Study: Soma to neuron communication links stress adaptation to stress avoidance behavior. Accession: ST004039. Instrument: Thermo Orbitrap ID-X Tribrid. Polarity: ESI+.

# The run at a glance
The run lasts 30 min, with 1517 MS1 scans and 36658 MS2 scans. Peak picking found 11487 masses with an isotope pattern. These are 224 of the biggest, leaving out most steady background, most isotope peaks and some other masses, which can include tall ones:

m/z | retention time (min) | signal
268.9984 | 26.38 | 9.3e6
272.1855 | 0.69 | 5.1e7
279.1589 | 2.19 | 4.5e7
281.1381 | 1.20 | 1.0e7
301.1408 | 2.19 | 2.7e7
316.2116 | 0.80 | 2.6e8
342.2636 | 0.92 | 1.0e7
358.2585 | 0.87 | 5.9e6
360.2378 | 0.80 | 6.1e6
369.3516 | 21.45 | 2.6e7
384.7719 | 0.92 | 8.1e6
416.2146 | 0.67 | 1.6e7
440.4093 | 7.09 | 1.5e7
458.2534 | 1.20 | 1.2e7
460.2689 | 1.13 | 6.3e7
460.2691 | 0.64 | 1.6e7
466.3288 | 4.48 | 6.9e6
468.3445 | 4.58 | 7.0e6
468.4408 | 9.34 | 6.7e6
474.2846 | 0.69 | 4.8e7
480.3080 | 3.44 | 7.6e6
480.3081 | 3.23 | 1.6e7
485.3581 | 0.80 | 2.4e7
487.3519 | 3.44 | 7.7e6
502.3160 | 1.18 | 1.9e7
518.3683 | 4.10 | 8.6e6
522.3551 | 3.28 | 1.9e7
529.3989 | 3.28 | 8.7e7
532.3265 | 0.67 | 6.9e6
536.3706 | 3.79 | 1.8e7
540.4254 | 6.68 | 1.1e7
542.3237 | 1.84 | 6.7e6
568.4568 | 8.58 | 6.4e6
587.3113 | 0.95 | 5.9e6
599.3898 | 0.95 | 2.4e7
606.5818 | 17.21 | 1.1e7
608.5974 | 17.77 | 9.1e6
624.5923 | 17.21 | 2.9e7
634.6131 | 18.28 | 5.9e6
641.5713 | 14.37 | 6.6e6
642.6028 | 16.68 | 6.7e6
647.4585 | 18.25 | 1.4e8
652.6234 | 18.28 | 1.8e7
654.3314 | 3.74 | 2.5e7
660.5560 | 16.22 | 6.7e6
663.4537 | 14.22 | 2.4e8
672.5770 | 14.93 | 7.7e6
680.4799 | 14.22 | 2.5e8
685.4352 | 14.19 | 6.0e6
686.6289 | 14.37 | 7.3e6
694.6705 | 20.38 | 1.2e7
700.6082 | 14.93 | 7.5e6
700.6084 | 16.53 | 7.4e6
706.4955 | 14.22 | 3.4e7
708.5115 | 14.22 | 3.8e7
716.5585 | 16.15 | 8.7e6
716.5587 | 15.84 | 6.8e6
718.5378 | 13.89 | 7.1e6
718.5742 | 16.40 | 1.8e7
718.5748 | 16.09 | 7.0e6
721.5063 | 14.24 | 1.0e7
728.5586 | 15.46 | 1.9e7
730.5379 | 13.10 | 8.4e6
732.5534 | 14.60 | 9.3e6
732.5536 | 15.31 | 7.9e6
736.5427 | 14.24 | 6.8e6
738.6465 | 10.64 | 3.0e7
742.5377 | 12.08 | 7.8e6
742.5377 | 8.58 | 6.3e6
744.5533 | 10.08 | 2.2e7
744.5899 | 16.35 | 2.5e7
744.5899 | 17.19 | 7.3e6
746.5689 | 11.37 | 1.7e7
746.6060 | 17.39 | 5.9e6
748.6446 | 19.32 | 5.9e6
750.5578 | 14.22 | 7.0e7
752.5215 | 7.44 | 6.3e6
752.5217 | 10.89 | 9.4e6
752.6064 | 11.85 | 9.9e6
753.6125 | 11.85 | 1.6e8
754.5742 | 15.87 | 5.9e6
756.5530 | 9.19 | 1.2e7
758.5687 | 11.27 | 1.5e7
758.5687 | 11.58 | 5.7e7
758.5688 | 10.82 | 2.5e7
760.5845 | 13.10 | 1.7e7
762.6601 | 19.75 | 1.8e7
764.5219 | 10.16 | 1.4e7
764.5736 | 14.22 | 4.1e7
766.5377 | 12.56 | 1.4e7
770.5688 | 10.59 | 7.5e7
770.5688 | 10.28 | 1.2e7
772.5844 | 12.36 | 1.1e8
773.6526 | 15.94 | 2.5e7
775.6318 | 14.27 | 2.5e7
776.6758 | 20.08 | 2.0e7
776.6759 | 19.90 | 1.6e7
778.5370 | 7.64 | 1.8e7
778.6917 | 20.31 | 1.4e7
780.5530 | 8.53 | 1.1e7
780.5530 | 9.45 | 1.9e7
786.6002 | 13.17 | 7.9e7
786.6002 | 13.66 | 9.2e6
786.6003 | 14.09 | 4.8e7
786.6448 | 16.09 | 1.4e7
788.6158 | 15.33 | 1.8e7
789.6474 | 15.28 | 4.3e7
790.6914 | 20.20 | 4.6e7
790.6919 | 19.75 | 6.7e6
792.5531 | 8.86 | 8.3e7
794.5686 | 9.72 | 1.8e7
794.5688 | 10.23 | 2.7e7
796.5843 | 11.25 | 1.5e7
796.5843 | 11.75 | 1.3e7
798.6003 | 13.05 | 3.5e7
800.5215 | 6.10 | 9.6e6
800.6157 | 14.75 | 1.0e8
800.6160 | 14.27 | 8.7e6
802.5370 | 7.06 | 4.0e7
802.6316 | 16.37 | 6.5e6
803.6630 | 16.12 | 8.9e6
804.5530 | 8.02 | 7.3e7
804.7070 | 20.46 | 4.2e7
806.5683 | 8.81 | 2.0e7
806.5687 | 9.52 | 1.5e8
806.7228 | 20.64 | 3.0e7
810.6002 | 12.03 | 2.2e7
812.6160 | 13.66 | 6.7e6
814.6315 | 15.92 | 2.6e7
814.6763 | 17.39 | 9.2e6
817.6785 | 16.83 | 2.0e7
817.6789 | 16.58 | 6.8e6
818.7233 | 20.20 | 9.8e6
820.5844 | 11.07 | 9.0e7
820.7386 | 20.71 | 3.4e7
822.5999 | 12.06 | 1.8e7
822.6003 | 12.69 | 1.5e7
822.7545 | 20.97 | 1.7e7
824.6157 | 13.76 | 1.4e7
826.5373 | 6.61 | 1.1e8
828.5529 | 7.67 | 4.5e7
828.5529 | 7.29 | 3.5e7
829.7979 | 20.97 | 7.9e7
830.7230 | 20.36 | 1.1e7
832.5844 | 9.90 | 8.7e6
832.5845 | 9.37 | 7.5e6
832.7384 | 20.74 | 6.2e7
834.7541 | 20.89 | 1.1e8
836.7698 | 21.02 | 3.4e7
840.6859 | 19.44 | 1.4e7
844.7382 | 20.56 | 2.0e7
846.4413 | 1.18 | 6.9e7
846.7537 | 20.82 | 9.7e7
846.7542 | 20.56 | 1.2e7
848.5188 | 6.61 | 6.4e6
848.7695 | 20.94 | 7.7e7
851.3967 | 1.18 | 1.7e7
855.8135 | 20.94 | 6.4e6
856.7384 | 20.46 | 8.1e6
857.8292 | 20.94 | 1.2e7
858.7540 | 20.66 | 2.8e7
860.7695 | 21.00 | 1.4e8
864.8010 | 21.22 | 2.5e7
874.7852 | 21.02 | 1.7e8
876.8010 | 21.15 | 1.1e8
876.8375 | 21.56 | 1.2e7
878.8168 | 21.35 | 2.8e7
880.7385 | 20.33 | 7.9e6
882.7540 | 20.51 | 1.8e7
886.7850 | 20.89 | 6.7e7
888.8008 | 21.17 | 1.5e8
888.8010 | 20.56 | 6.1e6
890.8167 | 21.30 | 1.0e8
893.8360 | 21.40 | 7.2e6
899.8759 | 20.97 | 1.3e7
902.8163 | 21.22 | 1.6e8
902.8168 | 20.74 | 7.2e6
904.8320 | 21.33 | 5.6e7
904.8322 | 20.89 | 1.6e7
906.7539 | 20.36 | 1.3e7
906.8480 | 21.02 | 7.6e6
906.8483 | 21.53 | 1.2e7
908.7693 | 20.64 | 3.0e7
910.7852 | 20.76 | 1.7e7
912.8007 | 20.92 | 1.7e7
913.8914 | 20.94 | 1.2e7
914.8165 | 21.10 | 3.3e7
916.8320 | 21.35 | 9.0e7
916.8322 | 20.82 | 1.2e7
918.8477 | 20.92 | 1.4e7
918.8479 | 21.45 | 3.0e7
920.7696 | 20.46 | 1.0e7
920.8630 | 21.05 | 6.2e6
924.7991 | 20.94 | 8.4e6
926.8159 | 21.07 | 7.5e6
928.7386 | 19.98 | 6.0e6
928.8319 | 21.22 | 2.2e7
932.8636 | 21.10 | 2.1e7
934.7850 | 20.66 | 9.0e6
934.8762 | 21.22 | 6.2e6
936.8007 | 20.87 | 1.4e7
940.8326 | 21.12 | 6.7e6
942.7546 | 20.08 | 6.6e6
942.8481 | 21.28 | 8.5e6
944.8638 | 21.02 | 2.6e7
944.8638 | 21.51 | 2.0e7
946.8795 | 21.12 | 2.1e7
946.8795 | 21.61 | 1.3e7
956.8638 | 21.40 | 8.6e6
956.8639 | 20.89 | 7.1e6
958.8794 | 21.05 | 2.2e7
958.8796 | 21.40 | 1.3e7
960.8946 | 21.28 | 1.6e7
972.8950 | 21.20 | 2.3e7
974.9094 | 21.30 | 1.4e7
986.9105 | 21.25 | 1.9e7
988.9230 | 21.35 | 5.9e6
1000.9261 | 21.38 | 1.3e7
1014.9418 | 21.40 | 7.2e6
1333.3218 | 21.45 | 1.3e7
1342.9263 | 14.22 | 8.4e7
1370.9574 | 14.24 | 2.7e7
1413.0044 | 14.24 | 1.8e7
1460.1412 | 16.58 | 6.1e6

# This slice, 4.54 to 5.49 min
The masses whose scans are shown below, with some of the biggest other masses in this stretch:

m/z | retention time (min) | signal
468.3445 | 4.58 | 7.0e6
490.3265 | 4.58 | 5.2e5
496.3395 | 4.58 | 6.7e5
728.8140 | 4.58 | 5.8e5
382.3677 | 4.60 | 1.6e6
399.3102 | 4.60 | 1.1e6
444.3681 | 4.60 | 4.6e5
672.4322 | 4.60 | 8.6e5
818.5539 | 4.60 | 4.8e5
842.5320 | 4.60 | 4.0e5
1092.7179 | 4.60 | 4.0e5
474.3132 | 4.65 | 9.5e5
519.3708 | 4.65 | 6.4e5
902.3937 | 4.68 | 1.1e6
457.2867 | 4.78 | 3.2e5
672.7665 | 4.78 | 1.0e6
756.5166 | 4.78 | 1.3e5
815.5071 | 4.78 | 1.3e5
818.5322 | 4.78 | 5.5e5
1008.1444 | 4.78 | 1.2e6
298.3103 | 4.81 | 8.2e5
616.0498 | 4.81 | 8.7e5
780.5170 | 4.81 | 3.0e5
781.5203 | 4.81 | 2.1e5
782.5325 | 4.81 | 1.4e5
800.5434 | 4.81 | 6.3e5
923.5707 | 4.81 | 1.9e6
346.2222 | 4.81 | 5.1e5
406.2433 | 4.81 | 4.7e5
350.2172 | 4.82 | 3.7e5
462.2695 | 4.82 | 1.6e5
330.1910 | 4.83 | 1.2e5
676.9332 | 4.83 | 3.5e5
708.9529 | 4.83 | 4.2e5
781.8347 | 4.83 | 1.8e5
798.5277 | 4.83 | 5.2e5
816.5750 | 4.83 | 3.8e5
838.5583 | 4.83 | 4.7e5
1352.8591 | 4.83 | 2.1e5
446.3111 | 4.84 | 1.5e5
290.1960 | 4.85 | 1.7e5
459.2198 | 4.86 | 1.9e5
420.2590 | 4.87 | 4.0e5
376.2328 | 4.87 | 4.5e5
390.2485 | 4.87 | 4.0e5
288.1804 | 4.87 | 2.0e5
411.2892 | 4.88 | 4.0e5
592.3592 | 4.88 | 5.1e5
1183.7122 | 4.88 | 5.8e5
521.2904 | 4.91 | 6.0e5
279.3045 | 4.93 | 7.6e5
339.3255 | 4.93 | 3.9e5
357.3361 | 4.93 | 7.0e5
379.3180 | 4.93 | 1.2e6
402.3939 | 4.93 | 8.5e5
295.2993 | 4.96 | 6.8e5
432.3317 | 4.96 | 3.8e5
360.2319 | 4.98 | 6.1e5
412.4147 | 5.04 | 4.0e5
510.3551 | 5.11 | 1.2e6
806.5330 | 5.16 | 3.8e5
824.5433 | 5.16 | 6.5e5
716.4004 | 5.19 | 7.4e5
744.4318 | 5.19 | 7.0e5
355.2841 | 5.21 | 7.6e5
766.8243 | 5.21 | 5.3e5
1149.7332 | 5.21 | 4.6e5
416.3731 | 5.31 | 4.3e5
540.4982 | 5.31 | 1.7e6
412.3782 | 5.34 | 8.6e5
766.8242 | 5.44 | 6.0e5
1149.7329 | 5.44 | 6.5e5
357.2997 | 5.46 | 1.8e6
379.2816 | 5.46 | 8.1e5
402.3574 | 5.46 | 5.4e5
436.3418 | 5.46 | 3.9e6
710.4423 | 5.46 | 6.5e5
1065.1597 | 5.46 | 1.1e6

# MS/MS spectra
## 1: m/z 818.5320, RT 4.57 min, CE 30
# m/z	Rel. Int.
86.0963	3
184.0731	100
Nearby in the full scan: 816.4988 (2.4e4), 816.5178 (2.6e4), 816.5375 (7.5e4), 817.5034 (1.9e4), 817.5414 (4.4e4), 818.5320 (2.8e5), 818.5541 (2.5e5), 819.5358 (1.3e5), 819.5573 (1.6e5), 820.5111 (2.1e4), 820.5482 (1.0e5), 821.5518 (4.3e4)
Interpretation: [M+H]+ of PC 38:8;O, C46H76NO9P. Confidence 0.94.
Peak assignments: 184.0731 = C5H15NO4P+

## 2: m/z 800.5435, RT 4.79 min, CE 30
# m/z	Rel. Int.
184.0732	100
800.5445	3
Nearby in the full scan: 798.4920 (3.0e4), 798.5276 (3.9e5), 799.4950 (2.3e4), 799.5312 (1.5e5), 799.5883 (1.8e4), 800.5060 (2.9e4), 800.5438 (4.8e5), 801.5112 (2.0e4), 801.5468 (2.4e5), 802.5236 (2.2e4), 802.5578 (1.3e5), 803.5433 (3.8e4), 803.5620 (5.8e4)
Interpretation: C43H79NO10P+; most likely C43H78NO10P as [M+H]+. No structure assigned. Confidence 0.78. Class: Glycerophospholipids.
Peak assignments: 800.5445 = C43H79NO10P+ precursor; 184.0732 = C5H15NO4P+

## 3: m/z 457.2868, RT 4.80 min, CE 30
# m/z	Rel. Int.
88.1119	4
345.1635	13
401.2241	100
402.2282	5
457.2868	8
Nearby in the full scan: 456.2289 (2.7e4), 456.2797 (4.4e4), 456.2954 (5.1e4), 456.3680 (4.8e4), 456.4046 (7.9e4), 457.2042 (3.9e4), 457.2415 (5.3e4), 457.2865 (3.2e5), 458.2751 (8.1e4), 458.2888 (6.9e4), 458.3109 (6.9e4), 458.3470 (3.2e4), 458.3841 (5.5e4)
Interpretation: Tentative composition C28H42O3P+. This ion alone may not settle the call. Confidence 0.57.
Peak assignments: 457.2868 = C28H42O3P+ precursor; 401.2241 = C24H34O3P+ (C4H8 lost)

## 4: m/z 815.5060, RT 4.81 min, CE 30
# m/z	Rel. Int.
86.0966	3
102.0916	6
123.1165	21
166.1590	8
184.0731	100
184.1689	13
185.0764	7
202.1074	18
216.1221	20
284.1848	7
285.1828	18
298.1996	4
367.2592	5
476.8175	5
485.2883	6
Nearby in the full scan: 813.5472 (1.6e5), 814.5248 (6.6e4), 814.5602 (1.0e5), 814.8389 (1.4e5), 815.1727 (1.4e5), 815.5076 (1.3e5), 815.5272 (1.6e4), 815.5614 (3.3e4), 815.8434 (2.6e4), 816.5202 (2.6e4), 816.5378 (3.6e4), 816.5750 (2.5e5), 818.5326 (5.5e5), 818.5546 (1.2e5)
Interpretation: Fragments with one fitting formula: 166.1590 C11H20N+, 123.1165 C9H15+, 102.0916 C5H12NO+. The spectrum may be mixed.

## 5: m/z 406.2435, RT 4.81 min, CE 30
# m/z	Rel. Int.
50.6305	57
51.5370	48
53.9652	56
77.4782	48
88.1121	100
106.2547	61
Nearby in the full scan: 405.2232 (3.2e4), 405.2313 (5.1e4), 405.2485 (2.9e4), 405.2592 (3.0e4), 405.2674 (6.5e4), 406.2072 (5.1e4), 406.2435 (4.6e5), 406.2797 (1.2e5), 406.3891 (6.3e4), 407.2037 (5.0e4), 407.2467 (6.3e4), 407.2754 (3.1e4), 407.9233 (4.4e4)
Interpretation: Tentative composition C19H36NO8+. This scan alone may not settle the call. Some main peaks are unassigned, so the spectrum may be mixed.

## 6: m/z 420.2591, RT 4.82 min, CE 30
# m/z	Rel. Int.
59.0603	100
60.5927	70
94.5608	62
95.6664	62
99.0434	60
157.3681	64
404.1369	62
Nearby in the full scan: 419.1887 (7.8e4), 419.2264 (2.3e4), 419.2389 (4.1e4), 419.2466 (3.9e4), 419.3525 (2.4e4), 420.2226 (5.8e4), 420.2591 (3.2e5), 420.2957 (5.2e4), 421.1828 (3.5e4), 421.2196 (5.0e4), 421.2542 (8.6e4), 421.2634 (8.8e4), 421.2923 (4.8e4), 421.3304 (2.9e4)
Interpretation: Tentative composition C20H38NO8+. This scan alone may not settle the call. Some main peaks are unassigned, so the spectrum may be mixed.

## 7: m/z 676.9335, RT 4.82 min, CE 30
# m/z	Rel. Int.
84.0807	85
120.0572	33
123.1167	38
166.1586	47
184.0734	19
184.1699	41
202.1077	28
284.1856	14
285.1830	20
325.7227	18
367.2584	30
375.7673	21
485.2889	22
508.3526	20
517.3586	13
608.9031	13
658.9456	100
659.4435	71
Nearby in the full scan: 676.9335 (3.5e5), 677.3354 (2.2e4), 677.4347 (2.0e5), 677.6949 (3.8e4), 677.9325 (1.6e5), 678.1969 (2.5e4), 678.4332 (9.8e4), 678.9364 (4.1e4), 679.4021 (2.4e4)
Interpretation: Fragments with one fitting formula: 166.1586 C11H20N+, 123.1167 C9H15+, 84.0807 C5H10N+. Possible markers: 84.0807 (lysine or pipecolate immonium).

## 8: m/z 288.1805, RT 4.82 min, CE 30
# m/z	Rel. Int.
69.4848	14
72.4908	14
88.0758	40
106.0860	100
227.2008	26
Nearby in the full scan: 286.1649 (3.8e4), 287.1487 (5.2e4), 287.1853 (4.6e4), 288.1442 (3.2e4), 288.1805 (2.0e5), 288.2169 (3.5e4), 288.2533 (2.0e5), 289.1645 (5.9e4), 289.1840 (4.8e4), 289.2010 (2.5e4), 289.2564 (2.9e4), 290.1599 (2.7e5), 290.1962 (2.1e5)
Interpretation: The ion is C14H26NO5+. This scan alone may not settle the call. Confidence 0.91. The spectrum may be mixed.
Peak assignments: 106.0860 = C4H12NO2+; 88.0758 = C4H10NO+

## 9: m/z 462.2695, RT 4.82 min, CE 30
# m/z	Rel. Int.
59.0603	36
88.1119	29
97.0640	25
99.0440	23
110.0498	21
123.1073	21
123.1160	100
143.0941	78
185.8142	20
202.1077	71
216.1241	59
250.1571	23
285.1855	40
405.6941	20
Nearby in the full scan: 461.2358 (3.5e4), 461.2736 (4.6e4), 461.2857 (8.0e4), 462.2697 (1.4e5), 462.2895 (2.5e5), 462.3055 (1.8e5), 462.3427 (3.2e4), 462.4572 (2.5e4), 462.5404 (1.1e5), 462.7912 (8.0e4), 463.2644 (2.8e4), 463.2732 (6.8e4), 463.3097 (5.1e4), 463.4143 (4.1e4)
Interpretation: Fragments with one fitting formula: 99.0440 C5H7O2+, 88.1119 C5H14N+, 59.0603 C2H7N2+. The spectrum may be mixed.

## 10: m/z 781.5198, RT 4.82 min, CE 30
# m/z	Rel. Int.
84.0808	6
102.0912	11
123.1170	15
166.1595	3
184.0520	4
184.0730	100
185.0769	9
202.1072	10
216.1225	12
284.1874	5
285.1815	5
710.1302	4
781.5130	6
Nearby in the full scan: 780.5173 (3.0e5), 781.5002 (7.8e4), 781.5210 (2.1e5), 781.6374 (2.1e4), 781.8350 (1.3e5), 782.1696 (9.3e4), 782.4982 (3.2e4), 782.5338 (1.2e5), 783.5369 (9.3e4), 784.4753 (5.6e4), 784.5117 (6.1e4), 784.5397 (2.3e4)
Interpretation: Tentative composition C43H75NO9P+. The spectrum may be mixed.

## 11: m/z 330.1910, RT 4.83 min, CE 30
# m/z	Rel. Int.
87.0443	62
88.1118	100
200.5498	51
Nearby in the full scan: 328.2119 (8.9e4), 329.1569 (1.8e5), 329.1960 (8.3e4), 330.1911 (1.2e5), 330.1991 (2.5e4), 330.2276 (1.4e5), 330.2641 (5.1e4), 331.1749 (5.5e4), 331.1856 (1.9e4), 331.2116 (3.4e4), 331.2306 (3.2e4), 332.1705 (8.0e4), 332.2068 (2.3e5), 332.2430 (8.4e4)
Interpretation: The ion is C16H28NO6+. This scan alone may not settle the call. Confidence 0.93. The spectrum may be mixed.
Peak assignments: 88.1118 = C5H14N+; 87.0443 = C4H7O2+
Chance of each structure for C16H27NO6 [M+H]+: Gabapentin enacarbil, CC(OC(=O)NCC1(CC(=O)O)CCCCC1)OC(=O)C(C)C, p=30%; not listed, p=70%

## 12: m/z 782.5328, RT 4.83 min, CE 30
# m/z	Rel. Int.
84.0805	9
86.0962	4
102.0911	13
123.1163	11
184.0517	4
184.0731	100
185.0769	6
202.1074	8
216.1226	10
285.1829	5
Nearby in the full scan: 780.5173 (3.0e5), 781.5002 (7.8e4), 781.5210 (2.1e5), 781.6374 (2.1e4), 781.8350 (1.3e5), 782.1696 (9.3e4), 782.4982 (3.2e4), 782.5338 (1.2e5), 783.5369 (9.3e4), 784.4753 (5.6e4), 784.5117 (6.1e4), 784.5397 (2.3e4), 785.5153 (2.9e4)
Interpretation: Tentative composition C43H77NO9P+. The spectrum may be mixed.
Peak assignments: 285.1829 = C12H30O5P+; 216.1226 = C10H18NO4+; 202.1074 = C9H16NO4+; 184.0731 = C5H15NO4P+; 123.1163 = C9H15+; 102.0911 = C5H12NO+; 84.0805 = C5H10N+

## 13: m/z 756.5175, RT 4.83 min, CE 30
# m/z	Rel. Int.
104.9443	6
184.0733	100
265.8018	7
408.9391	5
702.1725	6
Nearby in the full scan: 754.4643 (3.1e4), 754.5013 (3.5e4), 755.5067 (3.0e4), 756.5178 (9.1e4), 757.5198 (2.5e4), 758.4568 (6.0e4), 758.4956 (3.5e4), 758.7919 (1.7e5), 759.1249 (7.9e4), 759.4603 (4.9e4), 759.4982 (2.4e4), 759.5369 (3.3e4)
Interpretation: A weak lead: PS O-35:4, C41H74NO9P, [M+H]+. Confidence 0.55.
Peak assignments: 184.0733 = C5H15NO4P+

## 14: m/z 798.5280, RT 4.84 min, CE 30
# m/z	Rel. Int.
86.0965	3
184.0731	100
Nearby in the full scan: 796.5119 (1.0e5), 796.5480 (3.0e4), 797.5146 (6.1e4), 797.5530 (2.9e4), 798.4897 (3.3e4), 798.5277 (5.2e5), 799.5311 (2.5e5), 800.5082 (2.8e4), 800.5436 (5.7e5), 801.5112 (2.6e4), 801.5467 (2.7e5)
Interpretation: Tentative composition C43H77NO10P+. Confidence 0.89. Class: Glycerophospholipids.
Peak assignments: 184.0731 = C5H15NO4P+

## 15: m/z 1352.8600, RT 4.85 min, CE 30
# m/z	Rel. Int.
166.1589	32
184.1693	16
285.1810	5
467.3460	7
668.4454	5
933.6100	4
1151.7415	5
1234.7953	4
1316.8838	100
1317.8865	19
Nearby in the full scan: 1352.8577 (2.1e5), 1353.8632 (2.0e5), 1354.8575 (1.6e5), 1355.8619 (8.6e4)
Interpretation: Precursor loses HCl to 1316.8838. Fragments with one fitting formula: 166.1589 C11H20N+.

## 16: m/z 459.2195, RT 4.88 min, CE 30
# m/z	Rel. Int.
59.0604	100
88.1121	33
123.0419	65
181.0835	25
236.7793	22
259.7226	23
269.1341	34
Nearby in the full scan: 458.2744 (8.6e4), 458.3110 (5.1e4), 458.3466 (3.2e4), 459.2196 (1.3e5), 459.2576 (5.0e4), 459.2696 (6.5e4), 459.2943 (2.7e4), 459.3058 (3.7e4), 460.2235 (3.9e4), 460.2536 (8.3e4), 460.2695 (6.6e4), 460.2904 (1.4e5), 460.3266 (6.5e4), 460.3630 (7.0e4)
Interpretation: Fragments with one fitting formula: 88.1121 C5H14N+, 59.0604 C2H7N2+. The spectrum may be mixed.

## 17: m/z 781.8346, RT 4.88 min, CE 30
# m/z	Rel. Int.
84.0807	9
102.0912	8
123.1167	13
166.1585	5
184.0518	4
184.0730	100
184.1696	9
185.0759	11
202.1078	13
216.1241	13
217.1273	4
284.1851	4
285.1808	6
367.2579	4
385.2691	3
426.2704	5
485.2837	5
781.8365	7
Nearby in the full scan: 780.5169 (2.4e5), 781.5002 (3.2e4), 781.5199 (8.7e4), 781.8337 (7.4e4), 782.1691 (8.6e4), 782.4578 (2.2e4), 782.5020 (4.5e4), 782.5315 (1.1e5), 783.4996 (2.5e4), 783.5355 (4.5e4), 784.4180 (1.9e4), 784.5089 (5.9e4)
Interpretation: Fragments with one fitting formula: 123.1167 C9H15+, 102.0912 C5H12NO+, 84.0807 C5H10N+. The spectrum may be mixed.

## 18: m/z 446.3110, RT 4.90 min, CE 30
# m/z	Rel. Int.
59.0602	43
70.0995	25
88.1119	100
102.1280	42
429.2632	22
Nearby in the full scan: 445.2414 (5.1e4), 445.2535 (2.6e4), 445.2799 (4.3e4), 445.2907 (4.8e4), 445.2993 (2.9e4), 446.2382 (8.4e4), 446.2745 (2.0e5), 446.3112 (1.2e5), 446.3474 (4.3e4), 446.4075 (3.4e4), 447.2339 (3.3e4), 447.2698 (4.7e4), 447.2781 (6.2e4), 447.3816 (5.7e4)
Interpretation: Fragments with one fitting formula: 102.1280 C6H16N+, 88.1119 C5H14N+, 59.0602 C2H7N2+. The spectrum may be mixed.

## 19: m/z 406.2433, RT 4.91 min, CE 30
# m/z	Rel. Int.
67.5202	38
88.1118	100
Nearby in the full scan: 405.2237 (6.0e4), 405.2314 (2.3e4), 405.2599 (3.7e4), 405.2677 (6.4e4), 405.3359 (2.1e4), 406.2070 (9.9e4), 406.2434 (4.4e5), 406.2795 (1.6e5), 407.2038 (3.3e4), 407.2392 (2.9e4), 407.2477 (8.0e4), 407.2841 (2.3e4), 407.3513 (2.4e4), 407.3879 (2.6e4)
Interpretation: Tentative composition C19H36NO8+. This scan alone may not settle the call. Confidence 0.75.

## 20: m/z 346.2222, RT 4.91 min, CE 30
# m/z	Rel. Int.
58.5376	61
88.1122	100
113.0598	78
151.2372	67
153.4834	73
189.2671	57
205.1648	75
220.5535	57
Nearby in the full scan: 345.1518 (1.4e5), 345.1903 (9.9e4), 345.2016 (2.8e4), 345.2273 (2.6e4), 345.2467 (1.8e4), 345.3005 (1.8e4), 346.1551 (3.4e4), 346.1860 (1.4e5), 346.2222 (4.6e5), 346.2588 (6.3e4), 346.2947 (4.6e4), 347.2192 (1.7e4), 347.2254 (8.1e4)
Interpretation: Tentative composition C17H32NO6+. This scan alone may not settle the call. Some main peaks are unassigned, so the spectrum may be mixed.

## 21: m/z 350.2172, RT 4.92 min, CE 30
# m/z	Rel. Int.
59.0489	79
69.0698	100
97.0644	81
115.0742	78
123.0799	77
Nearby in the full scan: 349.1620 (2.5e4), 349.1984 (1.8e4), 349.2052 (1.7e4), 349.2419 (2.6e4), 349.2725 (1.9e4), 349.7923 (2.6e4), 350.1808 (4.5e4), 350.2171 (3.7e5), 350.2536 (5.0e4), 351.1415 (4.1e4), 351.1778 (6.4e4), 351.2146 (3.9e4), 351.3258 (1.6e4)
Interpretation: Tentative composition C16H32NO7+. Confidence 0.80.
Peak assignments: 123.0799 = C8H11O+; 115.0742 = C6H11O2+; 97.0644 = C6H9O+; 69.0698 = C5H9+; 59.0489 = C3H7O+

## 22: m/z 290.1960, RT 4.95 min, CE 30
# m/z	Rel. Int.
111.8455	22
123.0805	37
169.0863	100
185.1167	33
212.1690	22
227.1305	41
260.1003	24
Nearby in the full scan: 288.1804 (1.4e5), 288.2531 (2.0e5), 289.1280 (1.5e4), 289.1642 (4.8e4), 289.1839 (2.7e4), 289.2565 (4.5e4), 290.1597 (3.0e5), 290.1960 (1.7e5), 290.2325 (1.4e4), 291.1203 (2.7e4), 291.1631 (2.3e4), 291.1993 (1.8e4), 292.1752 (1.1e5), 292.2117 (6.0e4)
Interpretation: Tentative composition C14H28NO5+. This scan alone may not settle the call. Some main peaks are unassigned, so the spectrum may be mixed. The spectrum may be mixed.

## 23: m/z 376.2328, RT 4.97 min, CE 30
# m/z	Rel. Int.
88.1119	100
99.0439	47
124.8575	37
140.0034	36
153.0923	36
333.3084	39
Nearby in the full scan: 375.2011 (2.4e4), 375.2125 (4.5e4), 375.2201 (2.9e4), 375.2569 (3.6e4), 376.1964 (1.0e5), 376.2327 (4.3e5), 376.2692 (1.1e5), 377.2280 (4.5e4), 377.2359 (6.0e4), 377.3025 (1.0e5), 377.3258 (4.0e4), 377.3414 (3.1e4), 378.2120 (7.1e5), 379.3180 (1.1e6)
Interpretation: Tentative composition C18H34NO7+. This scan alone may not settle the call.

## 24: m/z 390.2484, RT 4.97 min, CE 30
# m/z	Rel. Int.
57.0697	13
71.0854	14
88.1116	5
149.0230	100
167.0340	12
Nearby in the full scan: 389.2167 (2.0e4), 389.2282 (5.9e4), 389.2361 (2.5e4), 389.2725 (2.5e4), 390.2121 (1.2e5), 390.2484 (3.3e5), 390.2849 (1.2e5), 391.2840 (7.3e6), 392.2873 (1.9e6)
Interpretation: Tentative composition C19H36NO7+. The call may need more than this one scan. Confidence 0.54.
Peak assignments: 167.0340 = C8H7O4+; 149.0230 = C8H5O3+; 71.0854 = C5H11+; 57.0697 = C4H9+

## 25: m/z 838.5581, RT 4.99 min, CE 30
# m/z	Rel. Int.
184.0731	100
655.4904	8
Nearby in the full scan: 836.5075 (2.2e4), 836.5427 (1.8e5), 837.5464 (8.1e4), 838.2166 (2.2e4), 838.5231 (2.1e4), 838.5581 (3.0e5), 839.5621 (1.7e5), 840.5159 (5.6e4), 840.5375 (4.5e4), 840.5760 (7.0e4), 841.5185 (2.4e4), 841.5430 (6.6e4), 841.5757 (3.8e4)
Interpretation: [M+H]+ of C46H80NO10P; a weak lead is CCCCCCCCC=CCC=CC=CC(O)CCCC(=O)OCC(COP(=O)([O-])OCC[N+](C)(C)C)OC(=O)CCCCCCCCc1oc(CCC)c(C)c1C or something close to it. Confidence 0.51. Class: Glycerophospholipids.
Peak assignments: 184.0731 = C5H15NO4P+

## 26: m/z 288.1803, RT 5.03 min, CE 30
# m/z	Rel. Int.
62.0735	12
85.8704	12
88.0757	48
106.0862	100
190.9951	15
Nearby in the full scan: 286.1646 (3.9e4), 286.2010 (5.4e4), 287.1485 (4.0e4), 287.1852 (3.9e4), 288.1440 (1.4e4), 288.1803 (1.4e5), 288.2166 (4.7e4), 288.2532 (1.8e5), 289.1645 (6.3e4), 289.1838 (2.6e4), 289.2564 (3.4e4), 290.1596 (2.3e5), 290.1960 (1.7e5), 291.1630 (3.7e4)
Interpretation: Tentative composition C14H26NO5+. Confidence 0.90. The spectrum may be mixed.
Peak assignments: 106.0862 = C4H12NO2+; 88.0757 = C4H10NO+

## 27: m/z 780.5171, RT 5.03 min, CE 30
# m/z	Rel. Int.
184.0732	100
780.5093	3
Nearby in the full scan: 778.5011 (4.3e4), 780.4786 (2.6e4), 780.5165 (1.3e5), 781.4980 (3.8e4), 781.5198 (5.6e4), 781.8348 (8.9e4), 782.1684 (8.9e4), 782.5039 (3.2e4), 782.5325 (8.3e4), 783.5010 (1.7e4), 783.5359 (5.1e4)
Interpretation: Tentative composition C43H75NO9P+.
Peak assignments: 780.5093 = C43H75NO9P+ precursor; 184.0732 = C5H15NO4P+

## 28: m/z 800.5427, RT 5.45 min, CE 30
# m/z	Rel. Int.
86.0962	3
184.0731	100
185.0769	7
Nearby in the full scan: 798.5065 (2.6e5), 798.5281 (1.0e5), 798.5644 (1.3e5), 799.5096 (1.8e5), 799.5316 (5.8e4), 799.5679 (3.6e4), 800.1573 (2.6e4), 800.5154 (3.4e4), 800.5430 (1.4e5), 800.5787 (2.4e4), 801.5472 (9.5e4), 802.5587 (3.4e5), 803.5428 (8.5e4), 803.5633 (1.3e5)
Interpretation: C43H79NO10P+; most likely C43H78NO10P as [M+H]+. No structure assigned. Confidence 0.78. Class: Glycerophospholipids.
Peak assignments: 184.0731 = C5H15NO4P+

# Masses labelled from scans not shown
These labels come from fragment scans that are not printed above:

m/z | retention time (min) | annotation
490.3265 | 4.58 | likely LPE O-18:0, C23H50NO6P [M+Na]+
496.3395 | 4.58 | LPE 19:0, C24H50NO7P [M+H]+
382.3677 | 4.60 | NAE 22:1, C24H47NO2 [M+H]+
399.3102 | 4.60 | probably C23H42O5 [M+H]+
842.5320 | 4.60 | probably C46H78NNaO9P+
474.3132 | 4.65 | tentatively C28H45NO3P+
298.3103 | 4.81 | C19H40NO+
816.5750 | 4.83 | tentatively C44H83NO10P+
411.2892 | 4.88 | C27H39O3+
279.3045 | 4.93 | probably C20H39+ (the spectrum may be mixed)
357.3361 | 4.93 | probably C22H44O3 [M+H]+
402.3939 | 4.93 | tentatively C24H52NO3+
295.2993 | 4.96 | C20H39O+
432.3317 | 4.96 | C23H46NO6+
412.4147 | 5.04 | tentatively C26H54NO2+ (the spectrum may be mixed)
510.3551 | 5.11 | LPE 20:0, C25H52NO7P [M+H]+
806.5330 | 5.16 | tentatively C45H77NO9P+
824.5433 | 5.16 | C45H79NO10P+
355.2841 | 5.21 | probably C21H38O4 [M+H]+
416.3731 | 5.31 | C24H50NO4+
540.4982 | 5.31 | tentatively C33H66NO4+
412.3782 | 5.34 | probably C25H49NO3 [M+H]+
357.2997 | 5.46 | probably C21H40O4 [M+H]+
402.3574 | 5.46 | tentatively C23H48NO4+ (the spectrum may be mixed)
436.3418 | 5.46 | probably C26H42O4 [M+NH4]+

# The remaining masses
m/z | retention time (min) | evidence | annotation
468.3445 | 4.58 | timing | probably [M+H]+ of the molecule that gives 490.3265 (likely LPE O-18:0)
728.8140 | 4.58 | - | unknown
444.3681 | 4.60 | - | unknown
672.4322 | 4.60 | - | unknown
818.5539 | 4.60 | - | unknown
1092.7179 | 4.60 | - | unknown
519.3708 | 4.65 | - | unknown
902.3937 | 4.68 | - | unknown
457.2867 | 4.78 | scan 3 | tentatively C28H42O3P+
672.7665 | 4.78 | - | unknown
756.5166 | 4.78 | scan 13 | tentatively PS O-35:4, C41H74NO9P [M+H]+
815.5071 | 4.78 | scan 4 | unknown
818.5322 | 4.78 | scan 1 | PC 38:8;O, C46H76NO9P [M+H]+
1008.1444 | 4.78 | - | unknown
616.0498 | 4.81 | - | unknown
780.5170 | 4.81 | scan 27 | tentatively C43H75NO9P+
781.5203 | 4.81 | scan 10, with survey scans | probably an isotope peak of 780.5170
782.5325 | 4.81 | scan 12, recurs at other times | tentatively C43H77NO9P+ (the spectrum may be mixed) (perhaps background, or a peak's tail)
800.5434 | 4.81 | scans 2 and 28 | probably C43H78NO10P [M+H]+
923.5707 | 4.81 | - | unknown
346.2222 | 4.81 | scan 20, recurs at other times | tentatively C17H32NO6+ (the spectrum may be mixed) (perhaps background, or a peak's tail)
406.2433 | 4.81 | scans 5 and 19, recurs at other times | tentatively C19H36NO8+ (the spectrum may be mixed) (perhaps background, or a peak's tail)
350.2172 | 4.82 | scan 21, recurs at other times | tentatively C16H32NO7+ (perhaps background, or a peak's tail)
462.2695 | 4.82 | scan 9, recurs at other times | unknown (perhaps background, or a peak's tail)
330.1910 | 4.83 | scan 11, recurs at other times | probably C16H28NO6+ (the spectrum may be mixed) (perhaps background, or a peak's tail)
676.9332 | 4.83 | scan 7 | unknown
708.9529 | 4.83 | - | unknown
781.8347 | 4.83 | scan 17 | unknown
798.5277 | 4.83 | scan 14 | tentatively C43H77NO10P+
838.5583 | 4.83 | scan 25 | tentatively CCCCCCCCC=CCC=CC=CC(O)CCCC(=O)OCC(COP(=O)([O-])OCC[N+](C)(C)C)OC(=O)CCCCCCCCc1oc(CCC)c(C)c1C or an isomer, C46H80NO10P [M+H]+
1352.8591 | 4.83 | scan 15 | unknown
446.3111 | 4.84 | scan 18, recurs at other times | unknown (perhaps background, or a peak's tail)
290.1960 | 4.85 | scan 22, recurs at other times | tentatively C14H28NO5+ (the spectrum may be mixed) (perhaps background, or a peak's tail)
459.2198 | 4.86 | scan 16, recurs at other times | unknown (perhaps background, or a peak's tail)
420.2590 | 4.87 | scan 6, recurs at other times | tentatively C20H38NO8+ (the spectrum may be mixed) (perhaps background, or a peak's tail)
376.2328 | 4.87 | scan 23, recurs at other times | tentatively C18H34NO7+ (perhaps background, or a peak's tail)
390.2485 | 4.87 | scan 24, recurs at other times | tentatively C19H36NO7+ (perhaps background, or a peak's tail)
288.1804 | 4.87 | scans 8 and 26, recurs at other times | probably C14H26NO5+ (the spectrum may be mixed) (perhaps background, or a peak's tail)
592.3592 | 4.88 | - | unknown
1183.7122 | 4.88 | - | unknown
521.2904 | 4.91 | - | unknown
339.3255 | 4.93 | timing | probably [M+H-H2O]+ of the molecule that gives 357.3361 (C22H44O3)
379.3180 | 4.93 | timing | probably [M+Na]+ of the molecule that gives 357.3361 (C22H44O3)
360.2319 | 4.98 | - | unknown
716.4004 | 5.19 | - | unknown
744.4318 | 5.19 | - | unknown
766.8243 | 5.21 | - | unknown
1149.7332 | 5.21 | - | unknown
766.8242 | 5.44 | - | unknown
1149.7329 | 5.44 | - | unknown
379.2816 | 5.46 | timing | probably [M+Na]+ of the molecule that gives 357.2997 (C21H40O4)
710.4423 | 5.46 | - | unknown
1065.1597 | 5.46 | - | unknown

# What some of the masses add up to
- At 4.58 min, 2 masses probably come from one molecule, likely LPE O-18:0 (C23H50NO6P): 490.3265 [M+Na]+ and 468.3445 [M+H]+.
- At 4.93 min, 3 masses probably come from one molecule, C22H44O3: 357.3361 [M+H]+, 379.3180 [M+Na]+ and 339.3255 [M+H-H2O]+.
- At 5.46 min, 2 masses probably come from one molecule, C21H40O4: 357.2997 [M+H]+ and 379.2816 [M+Na]+.